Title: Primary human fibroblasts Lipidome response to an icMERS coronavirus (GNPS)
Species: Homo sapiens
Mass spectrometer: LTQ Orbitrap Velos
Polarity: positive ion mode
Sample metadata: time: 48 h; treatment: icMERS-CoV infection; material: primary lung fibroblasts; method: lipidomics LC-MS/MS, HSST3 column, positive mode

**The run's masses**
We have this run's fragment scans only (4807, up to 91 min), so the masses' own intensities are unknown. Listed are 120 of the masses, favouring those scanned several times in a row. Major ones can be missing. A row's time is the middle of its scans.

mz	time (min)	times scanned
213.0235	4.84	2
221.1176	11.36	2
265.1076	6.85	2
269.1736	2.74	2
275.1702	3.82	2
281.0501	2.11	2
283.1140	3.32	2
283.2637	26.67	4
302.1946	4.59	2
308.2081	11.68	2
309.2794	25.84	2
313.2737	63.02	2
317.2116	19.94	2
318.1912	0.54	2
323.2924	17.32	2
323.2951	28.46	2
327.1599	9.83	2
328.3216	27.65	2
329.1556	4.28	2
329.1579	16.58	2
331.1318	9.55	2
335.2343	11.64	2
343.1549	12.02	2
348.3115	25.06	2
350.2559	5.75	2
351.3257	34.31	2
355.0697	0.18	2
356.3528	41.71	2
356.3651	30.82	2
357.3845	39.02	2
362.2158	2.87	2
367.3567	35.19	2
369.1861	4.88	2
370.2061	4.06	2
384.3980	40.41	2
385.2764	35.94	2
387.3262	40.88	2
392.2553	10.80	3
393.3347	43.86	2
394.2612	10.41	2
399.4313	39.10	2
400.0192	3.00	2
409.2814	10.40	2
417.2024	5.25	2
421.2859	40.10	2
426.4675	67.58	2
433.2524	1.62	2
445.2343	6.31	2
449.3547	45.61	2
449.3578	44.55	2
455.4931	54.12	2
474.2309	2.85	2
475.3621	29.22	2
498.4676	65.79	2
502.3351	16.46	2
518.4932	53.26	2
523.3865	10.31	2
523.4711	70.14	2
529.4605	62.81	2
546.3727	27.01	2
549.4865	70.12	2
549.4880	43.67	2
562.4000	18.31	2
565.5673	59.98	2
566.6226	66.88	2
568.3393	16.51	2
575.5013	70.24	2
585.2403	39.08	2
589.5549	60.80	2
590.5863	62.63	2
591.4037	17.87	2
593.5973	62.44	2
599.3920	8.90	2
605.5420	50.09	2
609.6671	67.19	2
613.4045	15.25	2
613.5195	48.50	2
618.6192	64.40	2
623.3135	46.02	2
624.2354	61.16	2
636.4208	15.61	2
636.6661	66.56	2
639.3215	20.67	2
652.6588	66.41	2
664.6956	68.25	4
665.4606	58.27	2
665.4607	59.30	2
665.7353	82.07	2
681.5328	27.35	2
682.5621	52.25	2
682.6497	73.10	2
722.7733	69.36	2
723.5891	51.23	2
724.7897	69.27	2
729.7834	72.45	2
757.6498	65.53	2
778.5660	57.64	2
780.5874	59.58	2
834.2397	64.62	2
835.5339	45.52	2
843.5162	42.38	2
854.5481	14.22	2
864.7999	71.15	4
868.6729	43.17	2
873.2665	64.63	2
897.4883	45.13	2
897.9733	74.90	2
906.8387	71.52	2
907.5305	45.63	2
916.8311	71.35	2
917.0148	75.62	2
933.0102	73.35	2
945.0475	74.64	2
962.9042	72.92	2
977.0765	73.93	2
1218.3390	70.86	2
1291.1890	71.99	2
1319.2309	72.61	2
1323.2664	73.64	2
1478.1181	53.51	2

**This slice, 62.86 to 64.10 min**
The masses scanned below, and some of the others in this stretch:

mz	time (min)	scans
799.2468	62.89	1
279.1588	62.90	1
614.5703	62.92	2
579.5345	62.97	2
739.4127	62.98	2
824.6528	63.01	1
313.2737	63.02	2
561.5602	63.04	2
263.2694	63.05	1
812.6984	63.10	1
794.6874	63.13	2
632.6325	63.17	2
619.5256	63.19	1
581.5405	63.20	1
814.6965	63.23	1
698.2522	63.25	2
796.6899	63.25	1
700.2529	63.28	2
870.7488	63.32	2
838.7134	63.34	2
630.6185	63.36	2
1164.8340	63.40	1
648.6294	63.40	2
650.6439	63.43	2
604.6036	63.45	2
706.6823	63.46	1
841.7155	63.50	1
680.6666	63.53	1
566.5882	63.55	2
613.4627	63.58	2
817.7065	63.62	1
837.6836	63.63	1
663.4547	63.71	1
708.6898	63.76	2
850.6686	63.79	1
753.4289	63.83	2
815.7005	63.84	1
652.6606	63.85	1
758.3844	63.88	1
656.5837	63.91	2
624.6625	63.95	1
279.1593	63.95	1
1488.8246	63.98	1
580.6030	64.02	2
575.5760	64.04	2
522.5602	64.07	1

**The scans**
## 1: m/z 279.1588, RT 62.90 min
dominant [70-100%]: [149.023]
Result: Tentatively Dibutyl phthalate, CCCCOC(=O)c1ccccc1C(=O)OCCCC or a related isomer (C16H22O4, [M+H]+).
Fragment ions:
  149.023: C8H5O3+ (loss of C8H18O)

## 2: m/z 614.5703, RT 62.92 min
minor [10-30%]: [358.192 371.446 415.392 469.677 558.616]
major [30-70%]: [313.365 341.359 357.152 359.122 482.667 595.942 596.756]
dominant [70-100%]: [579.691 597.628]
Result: Tentative composition C37H76NO5+. A better scan would help confirm this. Some main peaks are unassigned, so the spectrum may be mixed.

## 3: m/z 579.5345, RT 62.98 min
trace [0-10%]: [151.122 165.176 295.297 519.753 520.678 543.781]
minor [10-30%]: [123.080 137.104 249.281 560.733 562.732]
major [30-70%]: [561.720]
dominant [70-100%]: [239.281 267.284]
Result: The ion is C37H71O4+. A better scan would help confirm this.

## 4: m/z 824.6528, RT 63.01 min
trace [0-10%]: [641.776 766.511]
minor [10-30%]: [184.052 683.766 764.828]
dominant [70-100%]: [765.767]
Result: Tentative composition C48H91NO7P+. Some main peaks are unassigned, so the spectrum may be mixed.

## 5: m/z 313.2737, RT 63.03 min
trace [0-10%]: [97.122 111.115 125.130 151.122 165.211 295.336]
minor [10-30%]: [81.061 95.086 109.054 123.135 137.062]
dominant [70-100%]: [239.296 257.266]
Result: Tentative composition C19H37O3+. Some main peaks are unassigned, so the spectrum may be mixed.

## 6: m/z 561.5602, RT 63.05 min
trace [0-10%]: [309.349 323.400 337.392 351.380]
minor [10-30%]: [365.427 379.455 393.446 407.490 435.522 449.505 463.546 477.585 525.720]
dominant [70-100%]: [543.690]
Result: Tentative composition C38H73O2+. A better scan would help confirm this. Some main peaks are unassigned, so the spectrum may be mixed.

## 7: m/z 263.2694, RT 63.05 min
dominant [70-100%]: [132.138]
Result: Tentative composition C14H35N2O2+.
Fragment ions:
  132.138: C7H18NO+ (loss of C7H17NO)

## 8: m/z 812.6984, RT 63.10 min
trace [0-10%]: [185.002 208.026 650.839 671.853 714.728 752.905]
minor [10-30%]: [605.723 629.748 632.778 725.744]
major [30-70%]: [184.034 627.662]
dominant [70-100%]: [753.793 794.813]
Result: Tentative composition C48H94NO8+. A better scan would help confirm this. Some main peaks are unassigned, so the spectrum may be mixed.

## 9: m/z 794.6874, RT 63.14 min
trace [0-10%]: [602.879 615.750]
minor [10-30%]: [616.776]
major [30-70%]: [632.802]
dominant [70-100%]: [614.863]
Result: The ion is C48H92NO7+. A better scan would help confirm this. Some main peaks are unassigned, so the spectrum may be mixed.

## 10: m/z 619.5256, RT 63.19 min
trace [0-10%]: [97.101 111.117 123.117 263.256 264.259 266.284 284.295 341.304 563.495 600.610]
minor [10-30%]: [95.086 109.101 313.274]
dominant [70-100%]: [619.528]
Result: Tentative composition C37H72NaO5+.
Fragment ions:
  95.086: C7H11+
  97.101: C7H13+
  109.101: C8H13+
  111.117: C8H15+
  123.117: C9H15+
  313.274: C19H37O3+
  341.304: C21H41O3+
  619.528: C37H72NaO5+ precursor

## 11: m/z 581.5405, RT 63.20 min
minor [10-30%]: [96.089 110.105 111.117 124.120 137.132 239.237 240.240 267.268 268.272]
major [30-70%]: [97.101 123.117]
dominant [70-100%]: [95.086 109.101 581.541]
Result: Low-mass fragments fit 137.132 C10H17+, 123.117 C9H15+, 111.117 C8H15+, 109.101 C8H13+, 97.101 C7H13+, 95.086 C7H11+. Candidate ion formulas, none certain: C39H69N2O+ 0.21.

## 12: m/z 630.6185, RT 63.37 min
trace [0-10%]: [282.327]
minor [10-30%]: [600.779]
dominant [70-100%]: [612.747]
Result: The ion is C42H80NO2+. A better scan would help confirm this. Some main peaks are unassigned, so the spectrum may be mixed.

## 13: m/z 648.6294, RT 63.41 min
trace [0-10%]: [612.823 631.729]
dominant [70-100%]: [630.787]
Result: Tentative composition C42H82NO3+. Some main peaks are unassigned, so the spectrum may be mixed.

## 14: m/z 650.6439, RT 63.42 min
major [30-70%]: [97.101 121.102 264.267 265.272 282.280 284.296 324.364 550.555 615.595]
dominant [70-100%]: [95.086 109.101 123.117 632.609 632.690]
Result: The fragments point to ceramide: Cer 18:1;O2/24:0, C42H83NO3, [M+H]+. Double-bond positions are not determined.
Fragment ions:
  95.086: C7H11+
  97.101: C7H13+
  109.101: C8H13+
  121.102: C9H13+
  123.117: C9H15+
  264.267: C18H34N+
  282.280: C18H36NO+
  284.296: C18H38NO+
  324.364: C22H46N+
  550.555: C36H72NO2+ (loss of C6H12O)

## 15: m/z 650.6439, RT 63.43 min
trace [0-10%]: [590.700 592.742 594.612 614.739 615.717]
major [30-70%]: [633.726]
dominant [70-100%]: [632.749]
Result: Tentative composition C42H84NO3+. A better scan would help confirm this. Some main peaks are unassigned, so the spectrum may be mixed.

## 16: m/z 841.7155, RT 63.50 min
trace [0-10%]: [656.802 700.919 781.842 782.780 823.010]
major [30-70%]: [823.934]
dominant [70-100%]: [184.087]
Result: [M+H]+ of SM 44:2;O2, C49H97N2O6P. A better scan would help confirm this.

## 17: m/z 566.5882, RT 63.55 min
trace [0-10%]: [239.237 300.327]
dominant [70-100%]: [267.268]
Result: The ion is C37H76NO2+.
Fragment ions:
  267.268: C18H35O+
  300.327: C19H42NO+

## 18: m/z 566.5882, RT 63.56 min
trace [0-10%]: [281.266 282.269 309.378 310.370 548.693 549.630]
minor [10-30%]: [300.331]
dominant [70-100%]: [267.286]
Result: The ion is C37H76NO2+. A better scan would help confirm this. Some main peaks are unassigned, so the spectrum may be mixed.

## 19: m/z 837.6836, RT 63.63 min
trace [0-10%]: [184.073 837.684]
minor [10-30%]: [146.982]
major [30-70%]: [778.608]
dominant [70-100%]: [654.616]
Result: Probably SM 42:1;O2, C47H95N2O6P, as [M+Na]+.
Fragment ions:
  146.982: C2H5NaO4P+
  778.608: C44H86NNaO6P+ (loss of C3H9N)
  837.684: C47H95N2NaO6P+ precursor

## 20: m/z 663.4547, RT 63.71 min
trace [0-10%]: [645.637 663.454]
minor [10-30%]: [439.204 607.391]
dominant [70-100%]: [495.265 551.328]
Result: [M+H]+ of C42H63O4P; probably Tris(2,4-di-tert-butylphenyl)phosphate, CC(C)(C)c1ccc(OP(=O)(Oc2ccc(C(C)(C)C)cc2C(C)(C)C)Oc2ccc(C(C)(C)C)cc2C(C)(C)C)c(C(C)(C)C)c1 or a near isomer. Likely class: Organic phosphoric acids and derivatives.
Chance of each structure for C42H63O4P [M+H]+:
  Tris(2,4-di-tert-butylphenyl)phosphate, CC(C)(C)c1ccc(OP(=O)(Oc2ccc(C(C)(C)C)cc2C(C)(C)C)Oc2ccc(C(C)(C)C)cc2C(C)(C)C)c(C(C)(C)C)c1 40%
  tris(3,5-ditert-butylphenyl) phosphate, CC(C)(C)c1cc(OP(=O)(Oc2cc(C(C)(C)C)cc(C(C)(C)C)c2)Oc2cc(C(C)(C)C)cc(C(C)(C)C)c2)cc(C(C)(C)C)c1 4%
  something else 56%
Fragment ions:
  439.204: C26H32O4P+
  495.265: C30H40O4P+ (loss of C12H24)
  551.328: C34H48O4P+ (loss of C8H16)
  607.391: C38H56O4P+ (loss of C4H8)
  663.454: C42H64O4P+ precursor

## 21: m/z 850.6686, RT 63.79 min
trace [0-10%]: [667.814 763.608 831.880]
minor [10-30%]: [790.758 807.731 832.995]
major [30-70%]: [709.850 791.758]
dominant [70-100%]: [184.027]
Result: Tentative composition C50H93NO7P+. Some main peaks are unassigned, so the spectrum may be mixed.

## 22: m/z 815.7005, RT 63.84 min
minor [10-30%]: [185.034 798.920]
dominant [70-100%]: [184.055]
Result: Tentative composition C47H96N2O6P+. Some main peaks are unassigned, so the spectrum may be mixed.

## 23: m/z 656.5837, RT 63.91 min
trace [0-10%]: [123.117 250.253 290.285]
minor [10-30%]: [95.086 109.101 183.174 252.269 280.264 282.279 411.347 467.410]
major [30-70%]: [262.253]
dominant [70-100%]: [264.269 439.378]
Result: The ion is C39H78NO6+.
Fragment ions:
  95.086: C7H11+
  109.101: C8H13+
  123.117: C9H15+
  183.174: C12H23O+
  250.253: C17H32N+
  252.269: C17H34N+
  262.253: C18H32N+
  264.269: C18H34N+
  280.264: C18H34NO+
  282.279: C18H36NO+
  290.285: C20H36N+
  411.347: C25H47O4+
  439.378: C27H51O4+
  467.410: C29H55O4+ (loss of C10H23NO2)

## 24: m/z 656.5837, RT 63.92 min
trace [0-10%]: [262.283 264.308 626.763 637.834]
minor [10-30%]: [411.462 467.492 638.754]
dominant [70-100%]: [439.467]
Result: Tentative composition C39H78NO6+. A better scan would help confirm this. Some main peaks are unassigned, so the spectrum may be mixed.

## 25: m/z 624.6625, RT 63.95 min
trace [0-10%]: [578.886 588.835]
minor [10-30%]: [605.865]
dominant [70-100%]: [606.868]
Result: Reads as inorganic or metal-containing ion. A better scan would help confirm this.

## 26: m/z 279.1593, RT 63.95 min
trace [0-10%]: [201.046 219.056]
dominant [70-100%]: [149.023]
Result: [M+H]+ of C16H22O4. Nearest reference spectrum Dibutyl phthalate, CCCCOC(=O)c1ccccc1C(=O)OCCCC; the fit is partial, so an isomer is as likely.
Fragment ions:
  149.023: C8H5O3+ (loss of C8H18O)

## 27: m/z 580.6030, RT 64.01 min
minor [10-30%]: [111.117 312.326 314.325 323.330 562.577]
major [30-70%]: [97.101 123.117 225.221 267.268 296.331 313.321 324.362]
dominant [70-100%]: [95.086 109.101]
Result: Ion C38H78NO2+, likely [M+H]+ of C38H77NO2; structure open. A better scan would help confirm this.
Fragment ions:
  95.086: C7H11+
  97.101: C7H13+
  109.101: C8H13+
  111.117: C8H15+
  123.117: C9H15+
  225.221: C15H29O+
  267.268: C18H35O+
  296.331: C20H42N+
  312.326: C20H42NO+
  323.330: C22H43O+
  324.362: C22H46N+

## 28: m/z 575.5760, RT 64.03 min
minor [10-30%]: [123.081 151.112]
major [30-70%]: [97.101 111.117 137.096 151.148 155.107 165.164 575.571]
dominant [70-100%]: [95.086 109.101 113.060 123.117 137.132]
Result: Tentative composition C39H75O2+.
Fragment ions:
  95.086: C7H11+
  97.101: C7H13+
  109.101: C8H13+
  111.117: C8H15+
  113.060: C6H9O2+
  123.081: C8H11O+
  123.117: C9H15+
  137.096: C9H13O+
  137.132: C10H17+
  151.112: C10H15O+
  151.148: C11H19+
  155.107: C9H15O2+
  165.164: C12H21+
  575.571: C39H75O2+ precursor

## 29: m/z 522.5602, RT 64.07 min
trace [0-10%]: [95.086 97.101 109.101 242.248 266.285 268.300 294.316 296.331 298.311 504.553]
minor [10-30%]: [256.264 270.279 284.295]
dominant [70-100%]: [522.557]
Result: Tentatively N-heptadecyloctadecanamide, CCCCCCCCCCCCCCCCCNC(=O)CCCCCCCCCCCCCCCCC or a related isomer (C35H71NO, [M+H]+).
Chance of each structure for C35H71NO [M+H]+:
  N-heptadecyloctadecanamide, CCCCCCCCCCCCCCCCCNC(=O)CCCCCCCCCCCCCCCCC 23%
  CCCCCCCCCCCCCCCCCCCNC(=O)CCCCCCCCCCCCCCC (in silico) 13%
  N-octadecylheptadecanamide, CCCCCCCCCCCCCCCCCCNC(=O)CCCCCCCCCCCCCCCC 3%
  something else 61%
Fragment ions:
  97.101: C7H13+
  256.264: C16H34NO+
  266.285: C18H36N+
  268.300: C18H38N+
  270.279: C17H36NO+
  284.295: C18H38NO+
  294.316: C20H40N+
  298.311: C19H40NO+
  504.553: C35H70N+ (loss of H2O)
  522.557: C35H72NO+ precursor

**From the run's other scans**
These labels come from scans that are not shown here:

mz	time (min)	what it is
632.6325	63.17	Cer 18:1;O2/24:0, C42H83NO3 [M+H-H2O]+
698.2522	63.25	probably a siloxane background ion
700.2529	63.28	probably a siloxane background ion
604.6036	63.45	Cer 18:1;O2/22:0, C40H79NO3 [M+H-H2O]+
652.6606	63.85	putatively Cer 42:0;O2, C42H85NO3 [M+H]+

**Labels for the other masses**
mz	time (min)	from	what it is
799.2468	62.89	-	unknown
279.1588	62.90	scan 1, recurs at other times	tentatively Dibutyl phthalate or an isomer, C16H22O4 [M+H]+, usually a lab contaminant (perhaps background, or a peak's tail)
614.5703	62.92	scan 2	tentatively C37H76NO5+ (the spectrum may be mixed)
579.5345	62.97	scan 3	probably C37H71O4+
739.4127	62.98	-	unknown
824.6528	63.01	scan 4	tentatively C48H91NO7P+ (the spectrum may be mixed)
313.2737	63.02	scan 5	tentatively C19H37O3+ (the spectrum may be mixed)
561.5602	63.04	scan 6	tentatively C38H73O2+ (the spectrum may be mixed)
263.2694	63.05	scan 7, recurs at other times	tentatively C14H35N2O2+ (perhaps background, or a peak's tail)
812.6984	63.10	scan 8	tentatively C48H94NO8+ (the spectrum may be mixed)
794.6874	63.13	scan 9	probably C48H92NO7+ (the spectrum may be mixed)
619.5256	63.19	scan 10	tentatively C37H72NaO5+
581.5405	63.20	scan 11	unknown
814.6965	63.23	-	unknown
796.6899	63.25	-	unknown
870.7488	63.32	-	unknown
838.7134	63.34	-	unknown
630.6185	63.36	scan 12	probably C42H80NO2+ (the spectrum may be mixed)
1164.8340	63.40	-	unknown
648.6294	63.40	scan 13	tentatively C42H82NO3+ (the spectrum may be mixed)
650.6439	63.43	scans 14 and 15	Cer 18:1;O2/24:0, C42H83NO3 [M+H]+
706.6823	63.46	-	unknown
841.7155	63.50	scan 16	likely SM 44:2;O2, C49H97N2O6P [M+H]+
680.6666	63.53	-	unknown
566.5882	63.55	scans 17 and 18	C37H76NO2+
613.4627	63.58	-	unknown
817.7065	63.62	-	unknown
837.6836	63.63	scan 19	likely SM 42:1;O2, C47H95N2O6P [M+Na]+
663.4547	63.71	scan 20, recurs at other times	likely Tris(2,4-di-tert-butylphenyl)phosphate or an isomer, C42H63O4P [M+H]+, usually a lab contaminant (perhaps background, or a peak's tail)
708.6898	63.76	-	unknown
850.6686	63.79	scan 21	tentatively C50H93NO7P+ (the spectrum may be mixed)
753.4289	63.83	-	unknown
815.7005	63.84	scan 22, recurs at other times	tentatively C47H96N2O6P+ (the spectrum may be mixed) (perhaps background, or a peak's tail)
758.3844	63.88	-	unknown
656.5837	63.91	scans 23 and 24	C39H78NO6+
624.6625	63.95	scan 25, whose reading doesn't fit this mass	unknown
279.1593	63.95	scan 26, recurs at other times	tentatively Dibutyl phthalate or an isomer, C16H22O4 [M+H]+, usually a lab contaminant (perhaps background, or a peak's tail)
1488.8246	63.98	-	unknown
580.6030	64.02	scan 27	probably C38H77NO2 [M+H]+
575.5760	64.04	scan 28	tentatively C39H75O2+
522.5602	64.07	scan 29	tentatively N-heptadecyloctadecanamide or an isomer, C35H71NO [M+H]+, usually a lab contaminant